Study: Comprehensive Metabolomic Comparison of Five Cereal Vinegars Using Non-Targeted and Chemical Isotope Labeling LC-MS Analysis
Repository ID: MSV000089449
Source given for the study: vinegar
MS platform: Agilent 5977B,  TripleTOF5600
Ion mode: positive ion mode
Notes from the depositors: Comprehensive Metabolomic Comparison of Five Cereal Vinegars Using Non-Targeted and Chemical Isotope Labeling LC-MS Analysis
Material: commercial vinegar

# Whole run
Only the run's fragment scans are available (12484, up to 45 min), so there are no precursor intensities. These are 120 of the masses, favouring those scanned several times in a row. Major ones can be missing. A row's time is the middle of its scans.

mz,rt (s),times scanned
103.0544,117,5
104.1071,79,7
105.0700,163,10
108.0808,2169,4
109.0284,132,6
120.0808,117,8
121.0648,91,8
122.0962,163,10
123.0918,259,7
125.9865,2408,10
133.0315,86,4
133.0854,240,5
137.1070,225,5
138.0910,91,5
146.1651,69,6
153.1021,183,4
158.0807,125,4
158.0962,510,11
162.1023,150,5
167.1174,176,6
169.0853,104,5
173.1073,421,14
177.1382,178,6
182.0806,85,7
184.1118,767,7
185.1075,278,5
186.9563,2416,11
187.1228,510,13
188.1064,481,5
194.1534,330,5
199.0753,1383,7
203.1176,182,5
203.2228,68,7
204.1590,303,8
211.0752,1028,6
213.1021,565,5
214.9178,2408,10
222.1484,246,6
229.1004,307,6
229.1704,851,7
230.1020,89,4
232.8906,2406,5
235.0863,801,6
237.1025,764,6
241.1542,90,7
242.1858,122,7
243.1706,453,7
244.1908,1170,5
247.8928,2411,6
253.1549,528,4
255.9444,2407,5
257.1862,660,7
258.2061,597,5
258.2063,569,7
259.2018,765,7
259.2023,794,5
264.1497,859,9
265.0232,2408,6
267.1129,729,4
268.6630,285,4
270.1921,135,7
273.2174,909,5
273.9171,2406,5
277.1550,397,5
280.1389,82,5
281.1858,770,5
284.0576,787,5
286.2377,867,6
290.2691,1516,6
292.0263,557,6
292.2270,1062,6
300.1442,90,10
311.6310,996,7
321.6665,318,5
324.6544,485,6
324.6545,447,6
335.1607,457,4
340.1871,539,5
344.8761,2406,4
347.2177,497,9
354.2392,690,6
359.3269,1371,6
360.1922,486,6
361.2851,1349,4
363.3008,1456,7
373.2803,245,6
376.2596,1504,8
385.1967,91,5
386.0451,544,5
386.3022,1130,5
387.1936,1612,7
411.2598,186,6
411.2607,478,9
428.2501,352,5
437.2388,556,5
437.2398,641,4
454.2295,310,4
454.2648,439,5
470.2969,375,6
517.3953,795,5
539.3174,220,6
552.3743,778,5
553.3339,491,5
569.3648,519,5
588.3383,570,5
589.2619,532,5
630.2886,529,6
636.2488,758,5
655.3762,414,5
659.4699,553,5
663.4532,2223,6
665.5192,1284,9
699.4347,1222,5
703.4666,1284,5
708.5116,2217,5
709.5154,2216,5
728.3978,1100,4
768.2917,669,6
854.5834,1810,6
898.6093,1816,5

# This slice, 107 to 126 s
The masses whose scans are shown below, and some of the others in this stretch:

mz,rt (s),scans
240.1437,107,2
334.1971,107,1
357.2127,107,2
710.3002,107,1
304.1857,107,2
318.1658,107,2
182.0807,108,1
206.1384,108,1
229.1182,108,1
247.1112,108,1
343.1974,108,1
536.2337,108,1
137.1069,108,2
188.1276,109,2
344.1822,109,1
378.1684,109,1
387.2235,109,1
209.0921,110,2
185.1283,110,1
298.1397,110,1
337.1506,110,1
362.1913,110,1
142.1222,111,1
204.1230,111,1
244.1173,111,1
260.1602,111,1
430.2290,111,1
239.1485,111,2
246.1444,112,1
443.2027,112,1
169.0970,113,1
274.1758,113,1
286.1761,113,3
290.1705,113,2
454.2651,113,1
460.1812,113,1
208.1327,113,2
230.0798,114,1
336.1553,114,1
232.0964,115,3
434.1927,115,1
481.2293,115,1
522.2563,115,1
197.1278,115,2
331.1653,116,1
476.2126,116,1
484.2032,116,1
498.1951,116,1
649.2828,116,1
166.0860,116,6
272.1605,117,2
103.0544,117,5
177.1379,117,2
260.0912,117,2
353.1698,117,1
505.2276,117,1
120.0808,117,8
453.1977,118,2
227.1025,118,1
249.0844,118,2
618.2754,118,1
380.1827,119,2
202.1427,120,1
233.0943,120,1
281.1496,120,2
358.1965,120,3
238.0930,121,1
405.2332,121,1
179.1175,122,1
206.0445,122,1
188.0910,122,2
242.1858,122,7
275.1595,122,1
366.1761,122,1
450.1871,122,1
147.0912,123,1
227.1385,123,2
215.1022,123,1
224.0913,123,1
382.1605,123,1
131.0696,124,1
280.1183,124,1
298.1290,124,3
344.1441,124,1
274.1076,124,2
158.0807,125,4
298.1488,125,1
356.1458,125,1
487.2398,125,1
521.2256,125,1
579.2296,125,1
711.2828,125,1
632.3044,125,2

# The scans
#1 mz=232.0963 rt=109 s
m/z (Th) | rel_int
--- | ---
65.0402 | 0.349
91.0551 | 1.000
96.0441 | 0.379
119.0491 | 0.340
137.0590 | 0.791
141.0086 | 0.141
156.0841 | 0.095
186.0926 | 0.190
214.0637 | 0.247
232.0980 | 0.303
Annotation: The ion is C13H14NO3+. (p = 0.99).
Annotated peaks:
91.0551 = C7H7+
96.0441 = C5H6NO+
119.0491 = C8H7O+
137.0590 = C8H9O2+
186.0926 = C12H12NO+
214.0637 = C13H10O3+•
232.0980 = C13H14NO3+ (precursor)

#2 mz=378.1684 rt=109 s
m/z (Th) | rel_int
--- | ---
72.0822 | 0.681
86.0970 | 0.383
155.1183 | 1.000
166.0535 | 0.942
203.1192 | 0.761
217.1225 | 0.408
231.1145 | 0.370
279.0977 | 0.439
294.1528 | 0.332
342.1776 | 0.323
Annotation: C15H28N3O6S+; most likely C15H27N3O6S as [M+H]+. No structure assigned. (p = 0.93).
Annotated peaks:
86.0970 = C5H12N+
155.1183 = C8H15N2O+
166.0535 = C5H12NO3S+
203.1192 = C12H15N2O+
217.1225 = C14H17O2+
Ranked candidates for C15H27N3O6S [M+H]+:
10% Val-Met-Glu, CSCCC(NC(=O)C(N)C(C)C)C(=O)NC(CCC(=O)O)C(=O)O
3% Met-Val-Glu, CSCCC(N)C(=O)NC(C(=O)NC(CCC(=O)O)C(=O)O)C(C)C
87% none of these

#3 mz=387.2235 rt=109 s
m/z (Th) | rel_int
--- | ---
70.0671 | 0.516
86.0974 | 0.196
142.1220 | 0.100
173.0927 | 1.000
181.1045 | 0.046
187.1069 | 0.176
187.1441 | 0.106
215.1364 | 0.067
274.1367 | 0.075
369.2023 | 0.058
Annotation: C17H31N4O6+; most likely C17H30N4O6 as [M+H]+. No structure assigned. (p = 0.96).
Annotated peaks:
86.0974 = C5H12N+
142.1220 = C8H16NO+
173.0927 = C7H13N2O3+
187.1069 = C8H15N2O3+
187.1441 = C9H19N2O2+

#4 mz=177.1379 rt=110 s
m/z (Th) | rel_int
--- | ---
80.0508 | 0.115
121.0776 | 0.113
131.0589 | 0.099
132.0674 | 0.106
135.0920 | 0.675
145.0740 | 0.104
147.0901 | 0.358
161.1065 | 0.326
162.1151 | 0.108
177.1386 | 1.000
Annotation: The ion is C11H17N2+. This scan alone may not settle the call.

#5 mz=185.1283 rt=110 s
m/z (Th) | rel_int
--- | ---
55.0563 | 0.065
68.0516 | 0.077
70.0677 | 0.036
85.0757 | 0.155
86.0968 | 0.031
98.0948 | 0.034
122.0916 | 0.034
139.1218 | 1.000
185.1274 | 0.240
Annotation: C9H17N2O2+; most likely C9H16N2O2 as [M+H]+. No structure assigned. (p = 0.98). Likely class: Carboxylic acids and derivatives.
Annotated peaks:
85.0757 = C4H9N2+
139.1218 = C8H15N2+
185.1274 = C9H17N2O2+ (precursor)
Ranked candidates for C9H16N2O2 [M+H]+:
46% 2-(3-cyanopropylamino)-3-methylbutanoic acid, CC(C)C(NCCCC#N)C(=O)O
54% none of these

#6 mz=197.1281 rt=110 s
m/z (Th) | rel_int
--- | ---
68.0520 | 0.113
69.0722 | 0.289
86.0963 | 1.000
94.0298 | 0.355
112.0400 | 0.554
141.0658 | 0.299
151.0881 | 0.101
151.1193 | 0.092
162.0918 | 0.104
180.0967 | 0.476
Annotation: C10H17N2O2+; most likely C10H16N2O2 as [M+H]+. No structure assigned. (p = 0.84).
Annotated peaks:
86.0963 = C5H12N+
94.0298 = C5H4NO+
112.0400 = C5H6NO2+
141.0658 = C6H9N2O2+
162.0918 = C10H12NO+

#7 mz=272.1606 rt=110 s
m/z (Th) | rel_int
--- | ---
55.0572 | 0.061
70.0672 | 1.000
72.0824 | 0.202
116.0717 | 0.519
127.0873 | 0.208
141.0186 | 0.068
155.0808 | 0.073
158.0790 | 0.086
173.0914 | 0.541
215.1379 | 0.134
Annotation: C12H22N3O4+; most likely C12H21N3O4 as [M+H]+. No structure assigned. (p = 0.97).
Annotated peaks:
116.0717 = C5H10NO2+
127.0873 = C6H11N2O+
141.0186 = C6H5O4+
155.0808 = C7H11N2O2+
173.0914 = C7H13N2O3+
215.1379 = C10H19N2O3+
Ranked candidates for C12H21N3O4 [M+H]+:
18% Val-Gly-Pro, CC(C)C(N)C(=O)NCC(=O)N1CCCC1C(=O)O
7% Gly-Val-Pro, CC(C)C(NC(=O)CN)C(=O)N1CCCC1C(=O)O
75% none of these

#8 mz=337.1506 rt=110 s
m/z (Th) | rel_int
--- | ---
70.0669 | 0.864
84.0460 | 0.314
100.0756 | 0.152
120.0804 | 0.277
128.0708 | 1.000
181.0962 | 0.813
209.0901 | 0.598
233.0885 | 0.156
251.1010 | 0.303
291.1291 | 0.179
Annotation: C15H21N4O5+; most likely C15H20N4O5 as [M+H]+. No structure assigned. (p = 0.79).
Annotated peaks:
100.0756 = C5H10NO+
120.0804 = C8H10N+
128.0708 = C6H10NO2+
181.0962 = C9H13N2O2+
233.0885 = C7H13N4O5+
251.1010 = C12H15N2O4+

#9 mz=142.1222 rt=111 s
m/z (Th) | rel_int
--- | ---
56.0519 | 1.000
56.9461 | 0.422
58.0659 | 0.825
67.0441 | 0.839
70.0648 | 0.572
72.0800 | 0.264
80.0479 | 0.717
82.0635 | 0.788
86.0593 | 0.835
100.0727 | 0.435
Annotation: The ion is C8H16NO+. Some main peaks are unassigned, so the spectrum may be mixed.

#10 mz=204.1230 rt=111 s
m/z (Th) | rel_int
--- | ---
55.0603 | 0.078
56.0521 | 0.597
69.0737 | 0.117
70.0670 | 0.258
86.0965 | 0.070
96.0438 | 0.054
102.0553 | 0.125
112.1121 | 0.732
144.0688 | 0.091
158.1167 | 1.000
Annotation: The ion is C9H18NO4+. (p = 1.00). Likely class: Carboxylic acids and derivatives.
Annotated peaks:
86.0965 = C5H12N+
96.0438 = C5H6NO+
102.0553 = C4H8NO2+
112.1121 = C7H14N+
158.1167 = C8H16NO2+

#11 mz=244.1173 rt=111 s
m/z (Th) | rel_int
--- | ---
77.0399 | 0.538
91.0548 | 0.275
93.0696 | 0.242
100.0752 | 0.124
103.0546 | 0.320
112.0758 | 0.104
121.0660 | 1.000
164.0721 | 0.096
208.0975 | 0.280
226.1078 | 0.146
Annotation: Best ion formula, uncertain: C11H18NO5+. (p = 0.73).
Annotated peaks:
91.0548 = C7H7+
93.0696 = C7H9+
100.0752 = C5H10NO+
103.0546 = C8H7+
112.0758 = C6H10NO+
121.0660 = C8H9O+
208.0975 = C11H14NO3+
226.1078 = C11H16NO4+

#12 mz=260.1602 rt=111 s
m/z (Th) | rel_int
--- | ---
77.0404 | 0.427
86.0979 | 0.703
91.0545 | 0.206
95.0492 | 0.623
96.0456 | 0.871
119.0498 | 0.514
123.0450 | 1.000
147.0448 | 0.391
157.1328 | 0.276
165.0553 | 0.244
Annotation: C11H22N3O4+; most likely C11H21N3O4 as [M+H]+. No structure assigned. (p = 0.97).
Annotated peaks:
91.0545 = C7H7+
95.0492 = C6H7O+
96.0456 = C5H6NO+
119.0498 = C8H7O+
123.0450 = C7H7O2+
157.1328 = C8H17N2O+

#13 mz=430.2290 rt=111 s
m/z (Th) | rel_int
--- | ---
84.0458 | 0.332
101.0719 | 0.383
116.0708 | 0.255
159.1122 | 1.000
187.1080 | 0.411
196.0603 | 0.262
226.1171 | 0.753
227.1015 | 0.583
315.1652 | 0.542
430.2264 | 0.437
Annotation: C18H32N5O7+; most likely C18H31N5O7 as [M+H]+. No structure assigned. (p = 0.97). Likely class: Carboxylic acids and derivatives.
Annotated peaks:
101.0719 = C4H9N2O+
116.0708 = C5H10NO2+
159.1122 = C7H15N2O2+
187.1080 = C8H15N2O3+
226.1171 = C10H16N3O3+
315.1652 = C13H23N4O5+
430.2264 = C18H32N5O7+ (precursor)

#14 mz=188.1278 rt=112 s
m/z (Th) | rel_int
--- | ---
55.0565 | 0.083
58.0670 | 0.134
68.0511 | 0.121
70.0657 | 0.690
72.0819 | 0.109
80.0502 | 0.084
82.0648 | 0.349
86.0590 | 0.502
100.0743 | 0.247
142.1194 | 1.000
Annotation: C9H18NO3+; most likely C9H17NO3 as [M+H]+. No structure assigned. (p = 0.90). Likely class: Carboxylic acids and derivatives.
Annotated peaks:
70.0657 = C4H8N+
72.0819 = C4H10N+
80.0502 = C5H6N+
82.0648 = C5H8N+
86.0590 = C4H8NO+

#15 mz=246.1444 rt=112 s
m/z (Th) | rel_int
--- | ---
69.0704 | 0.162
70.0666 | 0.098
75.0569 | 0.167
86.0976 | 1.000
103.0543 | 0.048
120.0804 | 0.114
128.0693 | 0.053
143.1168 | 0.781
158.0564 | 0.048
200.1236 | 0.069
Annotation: C10H20N3O4+; most likely C10H19N3O4 as [M+H]+. No structure assigned. (p = 1.00). Likely class: Carboxylic acids and derivatives.
Annotated peaks:
69.0704 = C5H9+
86.0976 = C5H12N+
103.0543 = C8H7+
120.0804 = C8H10N+
143.1168 = C7H15N2O+
158.0564 = C5H8N3O3+
Ranked candidates for C10H19N3O4 [M+H]+:
42% Gly-Ile-Gly, CCC(C)C(NC(=O)CN)C(=O)NCC(=O)O
58% none of these

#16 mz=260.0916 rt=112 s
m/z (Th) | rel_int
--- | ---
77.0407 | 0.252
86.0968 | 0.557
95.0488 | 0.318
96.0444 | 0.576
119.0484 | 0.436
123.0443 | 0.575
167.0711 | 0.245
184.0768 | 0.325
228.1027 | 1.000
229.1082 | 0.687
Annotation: Small ions: 86.0968 C5H12N+. Possible markers: 86.0968 (leucine or isoleucine immonium). No confident formula. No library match.

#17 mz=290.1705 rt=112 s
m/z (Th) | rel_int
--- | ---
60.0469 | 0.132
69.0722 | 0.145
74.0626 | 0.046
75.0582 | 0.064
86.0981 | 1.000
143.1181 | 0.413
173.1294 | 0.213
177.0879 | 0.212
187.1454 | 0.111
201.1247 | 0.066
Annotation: Best ion formula, uncertain: C12H24N3O5+. This ion alone may not settle the call. Some main peaks are unassigned, so the spectrum may be mixed.

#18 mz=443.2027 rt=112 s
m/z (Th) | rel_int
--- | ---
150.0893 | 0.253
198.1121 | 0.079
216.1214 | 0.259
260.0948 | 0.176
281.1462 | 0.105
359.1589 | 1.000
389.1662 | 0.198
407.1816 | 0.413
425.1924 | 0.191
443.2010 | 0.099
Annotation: C20H31N2O9+; most likely C20H30N2O9 as [M+H]+. No structure assigned. (p = 0.83). Likely class: Carboxylic acids and derivatives.
Annotated peaks:
198.1121 = C10H16NO3+
216.1214 = C10H18NO4+
359.1589 = C19H23N2O5+
389.1662 = C17H27NO9+•
407.1816 = C20H27N2O7+
425.1924 = C20H29N2O8+
443.2010 = C20H31N2O9+ (precursor)
Ranked candidates for C20H30N2O9 [M+H]+:
10% CC(C)C(NCC1(O)OCC(O)C(O)C1O)C(=O)NC(Cc1ccc(O)cc1)C(=O)O
6% CC(C)C(NCC(=O)C(O)C(O)C(O)CO)C(=O)NC(Cc1ccc(O)cc1)C(=O)O (in silico)
84% none of these

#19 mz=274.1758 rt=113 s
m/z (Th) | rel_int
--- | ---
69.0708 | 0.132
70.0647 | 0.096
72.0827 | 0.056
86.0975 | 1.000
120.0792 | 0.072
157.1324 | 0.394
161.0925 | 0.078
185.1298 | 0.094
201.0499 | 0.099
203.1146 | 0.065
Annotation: C12H24N3O4+; most likely C12H23N3O4 as [M+H]+. No structure assigned. (p = 0.94). Likely class: Polypeptides.
Annotated peaks:
69.0708 = C5H9+
70.0647 = C4H8N+
86.0975 = C5H12N+
157.1324 = C8H17N2O+
161.0925 = C6H13N2O3+
185.1298 = C9H17N2O2+
Ranked candidates for C12H23N3O4 [M+H]+:
15% Ile-Ala-Ala, CCC(C)C(N)C(=O)NC(C)C(=O)NC(C)C(=O)O
11% Leu-Ala-Ala, CC(C)CC(N)C(=O)NC(C)C(=O)NC(C)C(=O)O
74% none of these

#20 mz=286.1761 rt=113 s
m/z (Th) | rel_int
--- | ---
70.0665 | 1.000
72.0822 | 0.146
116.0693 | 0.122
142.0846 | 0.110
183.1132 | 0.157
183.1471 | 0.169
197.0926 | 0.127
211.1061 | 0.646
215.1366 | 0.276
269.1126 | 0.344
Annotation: The ion is C13H24N3O4+. This scan alone may not settle the call.

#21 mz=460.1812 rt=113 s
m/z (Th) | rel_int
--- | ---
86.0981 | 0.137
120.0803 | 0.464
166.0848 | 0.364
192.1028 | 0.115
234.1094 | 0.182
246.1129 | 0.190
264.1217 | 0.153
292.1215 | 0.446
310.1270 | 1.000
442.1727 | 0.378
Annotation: C20H30NO11+; most likely C20H29NO11 as [M+H]+. No structure assigned. (p = 0.97).
Annotated peaks:
120.0803 = C8H10N+
192.1028 = C11H14NO2+
246.1129 = C14H16NO3+
264.1217 = C14H18NO4+
310.1270 = C15H20NO6+
442.1727 = C20H28NO10+
Ranked candidates for C20H29NO11 [M+H]+:
12% O=C(O)C(Cc1ccccc1)NCC1(O)OCC(O)C(OC2OCC(O)C(O)C2O)C1O (in silico)
88% none of these

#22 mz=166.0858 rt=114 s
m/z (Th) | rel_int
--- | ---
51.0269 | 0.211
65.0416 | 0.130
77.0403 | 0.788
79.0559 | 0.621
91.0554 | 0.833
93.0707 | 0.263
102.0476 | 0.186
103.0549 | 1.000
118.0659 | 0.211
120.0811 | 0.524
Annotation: Neutral formula C9H11NO2 ([M+H]+); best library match Phenylalanine, SMILES NC(Cc1ccccc1)C(=O)O.
Annotated peaks:
91.0554 = C7H7+ benzyl/tropylium
93.0707 = C7H9+ (piece *Cc1ccccc1)
102.0476 = C8H6+•
103.0549 = C8H7+
118.0659 = C8H8N+
120.0811 = C8H10N+ phenylalanine immonium

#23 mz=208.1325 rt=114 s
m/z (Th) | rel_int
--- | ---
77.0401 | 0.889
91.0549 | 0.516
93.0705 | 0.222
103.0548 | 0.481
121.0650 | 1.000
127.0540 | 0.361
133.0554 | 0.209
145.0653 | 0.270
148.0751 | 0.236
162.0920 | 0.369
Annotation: The ion is C12H18NO2+. (p = 1.00).
Annotated peaks:
91.0549 = C7H7+
93.0705 = C7H9+
103.0548 = C8H7+
121.0650 = C8H9O+
127.0540 = C10H7+
145.0653 = C10H9O+
148.0751 = C9H10NO+
162.0920 = C10H12NO+

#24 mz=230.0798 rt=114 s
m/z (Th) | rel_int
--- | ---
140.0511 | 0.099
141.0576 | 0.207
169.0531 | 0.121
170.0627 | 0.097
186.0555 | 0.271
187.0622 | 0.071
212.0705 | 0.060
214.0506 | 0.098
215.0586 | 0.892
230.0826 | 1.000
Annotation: C13H12NO3+; most likely C13H11NO3 as [M+H]+. No structure assigned. (p = 0.85).
Annotated peaks:
141.0576 = C10H7N+•
169.0531 = C11H7NO+•
186.0555 = C11H8NO2+
212.0705 = C13H10NO2+
214.0506 = C12H8NO3+
215.0586 = C12H9NO3+•
230.0826 = C13H12NO3+ (precursor)

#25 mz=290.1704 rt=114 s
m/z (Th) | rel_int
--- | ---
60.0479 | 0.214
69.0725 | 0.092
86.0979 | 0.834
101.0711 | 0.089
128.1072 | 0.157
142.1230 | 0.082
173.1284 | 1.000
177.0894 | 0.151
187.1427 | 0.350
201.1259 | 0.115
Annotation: Best ion formula, uncertain: C12H24N3O5+. This scan alone may not settle the call. (p = 0.66).
Annotated peaks:
101.0711 = C4H9N2O+
128.1072 = C7H14NO+
142.1230 = C8H16NO+
173.1284 = C8H17N2O2+
177.0894 = C9H11N3O+•
201.1259 = C12H15N3+•

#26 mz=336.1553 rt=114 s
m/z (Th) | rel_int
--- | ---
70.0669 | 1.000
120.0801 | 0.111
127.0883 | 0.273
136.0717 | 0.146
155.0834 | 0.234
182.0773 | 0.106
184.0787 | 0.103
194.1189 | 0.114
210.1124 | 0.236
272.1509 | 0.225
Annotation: Best ion formula, uncertain: C16H22N3O5+.

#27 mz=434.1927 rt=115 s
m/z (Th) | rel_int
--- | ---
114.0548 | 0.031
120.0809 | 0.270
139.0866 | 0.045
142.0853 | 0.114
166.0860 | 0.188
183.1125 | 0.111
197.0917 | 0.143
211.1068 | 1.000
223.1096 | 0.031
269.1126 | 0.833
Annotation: Best ion formula, uncertain: C21H28N3O7+. (p = 0.66).
Annotated peaks:
120.0809 = C8H10N+
139.0866 = C7H11N2O+
142.0853 = C7H12NO2+
166.0860 = C9H12NO2+
183.1125 = C9H15N2O2+
197.0917 = C9H13N2O3+
211.1068 = C10H15N2O3+
269.1126 = C12H17N2O5+

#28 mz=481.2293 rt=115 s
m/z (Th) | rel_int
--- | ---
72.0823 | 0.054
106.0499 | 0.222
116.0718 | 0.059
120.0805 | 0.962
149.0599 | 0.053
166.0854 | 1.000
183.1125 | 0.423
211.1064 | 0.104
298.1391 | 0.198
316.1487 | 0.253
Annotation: C22H33N4O8+; most likely C22H32N4O8 as [M+H]+. No structure assigned. (p = 0.93). Likely class: Polypeptides.
Annotated peaks:
106.0499 = C3H8NO3+
116.0718 = C5H10NO2+
120.0805 = C8H10N+
149.0599 = C9H9O2+
166.0854 = C9H12NO2+
183.1125 = C9H15N2O2+
211.1064 = C10H15N2O3+
298.1391 = C13H20N3O5+
316.1487 = C13H22N3O6+

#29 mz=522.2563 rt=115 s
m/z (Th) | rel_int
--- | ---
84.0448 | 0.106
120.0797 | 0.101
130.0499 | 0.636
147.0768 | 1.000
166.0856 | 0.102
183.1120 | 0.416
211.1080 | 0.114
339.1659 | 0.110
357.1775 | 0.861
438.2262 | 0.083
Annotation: C24H36N5O8+; most likely C24H35N5O8 as [M+H]+. No structure assigned. (p = 0.95). Likely class: Carboxylic acids and derivatives.
Annotated peaks:
84.0448 = C4H6NO+
120.0797 = C8H10N+
130.0499 = C5H8NO3+
147.0768 = C5H11N2O3+
166.0856 = C9H12NO2+
183.1120 = C9H15N2O2+
211.1080 = C10H15N2O3+
339.1659 = C15H23N4O5+
357.1775 = C15H25N4O6+

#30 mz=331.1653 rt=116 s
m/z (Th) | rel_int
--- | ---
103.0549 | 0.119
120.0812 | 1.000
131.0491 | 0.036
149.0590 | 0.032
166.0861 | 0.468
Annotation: The ion is C18H23N2O4+. (p = 1.00). Likely class: Carboxylic acids and derivatives.
Annotated peaks:
103.0549 = C8H7+
120.0812 = C8H10N+
166.0861 = C9H12NO2+

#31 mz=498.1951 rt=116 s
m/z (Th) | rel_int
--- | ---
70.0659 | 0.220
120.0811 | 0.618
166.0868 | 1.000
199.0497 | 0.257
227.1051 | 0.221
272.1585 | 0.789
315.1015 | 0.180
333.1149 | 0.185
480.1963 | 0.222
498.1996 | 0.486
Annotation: Small ions: 120.0811 C8H10N+, 70.0659 C4H8N+. Possible markers: 120.0811 (phenylalanine immonium), 70.0659 (proline immonium). No confident formula. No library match.

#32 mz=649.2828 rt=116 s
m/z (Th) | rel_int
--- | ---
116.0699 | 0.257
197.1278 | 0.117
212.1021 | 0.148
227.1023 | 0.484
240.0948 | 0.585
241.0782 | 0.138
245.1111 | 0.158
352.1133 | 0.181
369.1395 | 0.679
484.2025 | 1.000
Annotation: Small ions: 116.0699 C5H10NO2+. No confident formula. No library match.

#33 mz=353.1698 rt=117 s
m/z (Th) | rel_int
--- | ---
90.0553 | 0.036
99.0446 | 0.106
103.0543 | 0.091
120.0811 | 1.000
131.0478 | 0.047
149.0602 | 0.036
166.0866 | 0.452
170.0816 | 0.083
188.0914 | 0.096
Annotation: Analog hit: Glutamylphenylalanine | NC(CCC(=O)NC(Cc1ccccc1)C(=O)O)C(=O)O | [M+H]+ | delta +58.0419 | +C3H6O. Ion C17H25N2O6+, neutral C17H24N2O6. The link is tentative.
Annotated peaks:
103.0543 = C8H7+
120.0811 = C8H10N+
149.0602 = C9H9O2+
166.0866 = C9H12NO2+
188.0914 = C8H14NO4+

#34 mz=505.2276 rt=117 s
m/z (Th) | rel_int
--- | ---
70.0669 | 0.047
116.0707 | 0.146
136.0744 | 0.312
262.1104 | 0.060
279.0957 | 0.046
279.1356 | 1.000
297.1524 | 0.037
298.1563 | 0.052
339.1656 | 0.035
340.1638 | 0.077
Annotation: C24H33N4O8+; most likely C24H32N4O8 as [M+H]+. No structure assigned. (p = 0.86).
Annotated peaks:
116.0707 = C5H10NO2+
136.0744 = C6H8N4+•
279.1356 = C14H19N2O4+
298.1563 = C17H20N3O2+
340.1638 = C19H22N3O3+

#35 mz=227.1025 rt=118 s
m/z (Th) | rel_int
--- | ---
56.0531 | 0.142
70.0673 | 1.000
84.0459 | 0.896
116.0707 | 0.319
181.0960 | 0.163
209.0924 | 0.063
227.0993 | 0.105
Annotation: Best ion formula, uncertain: C10H15N2O4+. This ion alone may not settle the call. Some main peaks are unassigned, so the spectrum may be mixed.

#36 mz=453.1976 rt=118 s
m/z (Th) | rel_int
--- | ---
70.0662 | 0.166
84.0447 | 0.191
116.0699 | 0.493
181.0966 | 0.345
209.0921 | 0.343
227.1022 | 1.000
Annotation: The ion is C20H29N4O8+. (p = 0.93).
Annotated peaks:
70.0662 = C4H8N+
84.0447 = C4H6NO+
116.0699 = C5H10NO2+
181.0966 = C9H13N2O2+
209.0921 = C10H13N2O3+
227.1022 = C10H15N2O4+

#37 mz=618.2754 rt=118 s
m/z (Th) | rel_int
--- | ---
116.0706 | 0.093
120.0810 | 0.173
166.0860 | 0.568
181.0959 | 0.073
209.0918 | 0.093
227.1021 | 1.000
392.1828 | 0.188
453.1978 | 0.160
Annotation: C29H40N5O10+; most likely C29H39N5O10 as [M+H]+. No structure assigned. (p = 0.95). Likely class: Polypeptides.
Annotated peaks:
116.0706 = C5H10NO2+
120.0810 = C8H10N+
166.0860 = C9H12NO2+
209.0918 = C10H13N2O3+
227.1021 = C10H15N2O4+
453.1978 = C20H29N4O8+
Ranked candidates for C29H39N5O10 [M+H]+:
17% NC(CCC(=O)O)C(=O)N1CCCC1C(=O)N1CCCC1C(=O)NC(CCC(=O)O)C(=O)NC(Cc1ccccc1)C(=O)O (in silico)
83% none of these

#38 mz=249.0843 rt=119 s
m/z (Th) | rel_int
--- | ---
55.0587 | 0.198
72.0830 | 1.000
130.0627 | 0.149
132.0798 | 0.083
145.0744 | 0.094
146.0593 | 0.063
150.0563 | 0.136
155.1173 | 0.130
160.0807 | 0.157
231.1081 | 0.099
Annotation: Best ion formula, uncertain: C10H14N2NaO4+. Some main peaks are unassigned, so the spectrum may be mixed.

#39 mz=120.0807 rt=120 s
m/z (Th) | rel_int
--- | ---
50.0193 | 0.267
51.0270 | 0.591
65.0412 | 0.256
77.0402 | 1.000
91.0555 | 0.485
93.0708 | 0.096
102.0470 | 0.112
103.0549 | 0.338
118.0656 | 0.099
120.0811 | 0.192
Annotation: The ion is C8H10N+. This ion alone may not settle the call. Some main peaks are unassigned, so the spectrum may be mixed.

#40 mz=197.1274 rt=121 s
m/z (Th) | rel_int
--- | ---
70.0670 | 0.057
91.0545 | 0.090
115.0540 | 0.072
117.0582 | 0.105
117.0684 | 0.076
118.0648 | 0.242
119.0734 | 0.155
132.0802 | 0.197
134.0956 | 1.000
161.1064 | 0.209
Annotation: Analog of 3-Methyl-L-phenylalanine (Cc1cccc(CC(N)C(=O)O)c1); mass difference +17.0265, +H3N. Ion formula C10H17N2O2+. The scaffold is a hypothesis.
Annotated peaks:
91.0545 = C7H7+
115.0540 = C9H7+
118.0648 = C8H8N+
119.0734 = C8H9N+•
132.0802 = C9H10N+
134.0956 = C9H12N+

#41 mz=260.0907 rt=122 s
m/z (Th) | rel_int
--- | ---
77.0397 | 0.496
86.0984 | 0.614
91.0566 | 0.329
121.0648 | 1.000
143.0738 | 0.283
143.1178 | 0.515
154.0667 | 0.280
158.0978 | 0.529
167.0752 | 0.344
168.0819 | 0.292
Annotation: C14H14NO4+; most likely C14H13NO4 as [M+H]+. No structure assigned.

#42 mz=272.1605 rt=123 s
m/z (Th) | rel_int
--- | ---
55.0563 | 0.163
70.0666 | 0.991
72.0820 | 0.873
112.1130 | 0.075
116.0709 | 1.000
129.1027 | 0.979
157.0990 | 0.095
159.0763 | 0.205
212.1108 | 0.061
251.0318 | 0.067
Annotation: C12H22N3O4+; most likely C12H21N3O4 as [M+H]+. No structure assigned. (p = 0.96).
Annotated peaks:
72.0820 = C4H10N+
112.1130 = C7H14N+
116.0709 = C5H10NO2+
129.1027 = C6H13N2O+
159.0763 = C6H11N2O3+
Ranked candidates for C12H21N3O4 [M+H]+:
8% Val-Gly-Pro, CC(C)C(N)C(=O)NCC(=O)N1CCCC1C(=O)O
8% Gly-Val-Pro, CC(C)C(NC(=O)CN)C(=O)N1CCCC1C(=O)O
84% none of these

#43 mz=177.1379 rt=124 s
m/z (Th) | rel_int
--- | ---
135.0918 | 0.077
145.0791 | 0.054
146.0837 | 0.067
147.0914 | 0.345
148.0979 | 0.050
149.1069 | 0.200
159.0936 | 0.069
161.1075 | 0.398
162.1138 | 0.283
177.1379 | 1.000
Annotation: C11H17N2+; most likely C11H16N2 as [M+H]+. No structure assigned. (p = 0.84).
Annotated peaks:
135.0918 = C8H11N2+
147.0914 = C9H11N2+
149.1069 = C9H13N2+
161.1075 = C10H13N2+
177.1379 = C11H17N2+ (precursor)

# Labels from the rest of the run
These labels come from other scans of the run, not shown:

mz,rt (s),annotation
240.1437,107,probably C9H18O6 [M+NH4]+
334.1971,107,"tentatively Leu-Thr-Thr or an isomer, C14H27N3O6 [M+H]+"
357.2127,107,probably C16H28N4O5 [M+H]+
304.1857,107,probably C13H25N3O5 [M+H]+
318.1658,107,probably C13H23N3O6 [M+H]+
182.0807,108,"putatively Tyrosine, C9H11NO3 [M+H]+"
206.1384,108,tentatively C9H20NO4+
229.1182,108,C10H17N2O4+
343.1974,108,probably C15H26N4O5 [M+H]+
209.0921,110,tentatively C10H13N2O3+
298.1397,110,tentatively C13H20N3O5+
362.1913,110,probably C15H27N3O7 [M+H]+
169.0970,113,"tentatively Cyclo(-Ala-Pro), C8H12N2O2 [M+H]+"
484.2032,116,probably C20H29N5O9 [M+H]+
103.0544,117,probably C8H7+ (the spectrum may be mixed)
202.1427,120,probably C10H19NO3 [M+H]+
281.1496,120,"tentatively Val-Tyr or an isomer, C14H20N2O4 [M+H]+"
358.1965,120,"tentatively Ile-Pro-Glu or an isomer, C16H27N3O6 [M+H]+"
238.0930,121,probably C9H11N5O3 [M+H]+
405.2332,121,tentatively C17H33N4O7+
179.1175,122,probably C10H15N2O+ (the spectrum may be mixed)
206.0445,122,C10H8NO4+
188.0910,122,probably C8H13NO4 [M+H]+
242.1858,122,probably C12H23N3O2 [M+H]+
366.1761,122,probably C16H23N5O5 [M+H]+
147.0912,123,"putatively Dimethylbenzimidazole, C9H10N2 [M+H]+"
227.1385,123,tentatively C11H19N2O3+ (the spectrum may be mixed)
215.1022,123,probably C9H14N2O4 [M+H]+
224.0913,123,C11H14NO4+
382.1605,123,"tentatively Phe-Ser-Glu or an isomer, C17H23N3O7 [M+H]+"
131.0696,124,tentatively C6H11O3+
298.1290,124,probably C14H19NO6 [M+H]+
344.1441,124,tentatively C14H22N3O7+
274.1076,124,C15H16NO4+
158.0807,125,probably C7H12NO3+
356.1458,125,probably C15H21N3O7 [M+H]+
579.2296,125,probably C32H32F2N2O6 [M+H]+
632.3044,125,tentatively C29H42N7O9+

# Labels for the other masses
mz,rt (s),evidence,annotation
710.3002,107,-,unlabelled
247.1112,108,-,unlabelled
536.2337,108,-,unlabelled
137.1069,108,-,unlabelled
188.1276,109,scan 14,probably C9H17NO3 [M+H]+
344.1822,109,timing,probably [M+H-H2O]+ of the molecule that gives 362.1913 (C15H27N3O7)
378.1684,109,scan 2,probably C15H27N3O6S [M+H]+
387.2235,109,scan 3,probably C17H30N4O6 [M+H]+
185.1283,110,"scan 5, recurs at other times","probably C9H16N2O2 [M+H]+ (perhaps background, or a peak's tail)"
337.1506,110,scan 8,probably C15H20N4O5 [M+H]+
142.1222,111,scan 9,probably C8H16NO+ (the spectrum may be mixed)
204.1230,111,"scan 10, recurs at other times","C9H18NO4+ (perhaps background, or a peak's tail)"
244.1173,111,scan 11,tentatively C11H18NO5+
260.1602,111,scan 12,probably C11H21N3O4 [M+H]+
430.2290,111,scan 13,probably C18H31N5O7 [M+H]+
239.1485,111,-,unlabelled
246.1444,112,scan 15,probably C10H19N3O4 [M+H]+
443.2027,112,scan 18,probably C20H30N2O9 [M+H]+
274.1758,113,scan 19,probably C12H23N3O4 [M+H]+
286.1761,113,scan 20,probably C13H24N3O4+
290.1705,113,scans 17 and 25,tentatively C12H24N3O5+ (the spectrum may be mixed)
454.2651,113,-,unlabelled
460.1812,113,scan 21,probably C20H29NO11 [M+H]+
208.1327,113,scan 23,C12H18NO2+
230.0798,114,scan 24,probably C13H11NO3 [M+H]+
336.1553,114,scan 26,tentatively C16H22N3O5+
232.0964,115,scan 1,C13H14NO3+
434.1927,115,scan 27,tentatively C21H28N3O7+
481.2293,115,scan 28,probably C22H32N4O8 [M+H]+
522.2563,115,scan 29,probably C24H35N5O8 [M+H]+
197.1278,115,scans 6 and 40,probably C10H16N2O2 [M+H]+
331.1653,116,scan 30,C18H23N2O4+
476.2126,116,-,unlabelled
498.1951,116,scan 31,unlabelled
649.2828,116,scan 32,unlabelled
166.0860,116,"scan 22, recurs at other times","putatively Phenylalanine, C9H11NO2 [M+H]+ (perhaps background, or a peak's tail)"
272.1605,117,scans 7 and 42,probably C12H21N3O4 [M+H]+
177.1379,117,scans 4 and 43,probably C11H16N2 [M+H]+
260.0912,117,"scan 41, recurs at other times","probably C14H13NO4 [M+H]+ (perhaps background, or a peak's tail)"
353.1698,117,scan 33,probably C17H24N2O6 [M+H]+
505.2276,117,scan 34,probably C24H32N4O8 [M+H]+
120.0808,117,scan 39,probably C8H10N+ (the spectrum may be mixed)
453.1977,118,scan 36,C20H29N4O8+
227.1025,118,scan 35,tentatively C10H15N2O4+ (the spectrum may be mixed)
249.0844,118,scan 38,tentatively C10H14N2NaO4+ (the spectrum may be mixed)
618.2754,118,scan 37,probably C29H39N5O10 [M+H]+
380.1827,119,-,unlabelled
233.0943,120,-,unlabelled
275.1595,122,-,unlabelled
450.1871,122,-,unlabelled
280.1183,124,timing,probably [M+H-H2O]+ of the molecule that gives 298.1290 (C14H19NO6)
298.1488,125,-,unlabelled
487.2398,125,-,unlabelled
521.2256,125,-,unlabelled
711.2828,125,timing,probably [2M+H]+ of the molecule that gives 356.1458 (C15H21N3O7)

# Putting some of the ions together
- At 110 s, 2 masses probably come from one molecule, C15H27N3O7: 362.1913 [M+H]+ and 344.1822 [M+H-H2O]+.
- At 124 s, 2 masses probably come from one molecule, C14H19NO6: 298.1290 [M+H]+ and 280.1183 [M+H-H2O]+.
- At 125 s, 2 masses probably come from one molecule, C15H21N3O7: 356.1458 [M+H]+ and 711.2828 [2M+H]+.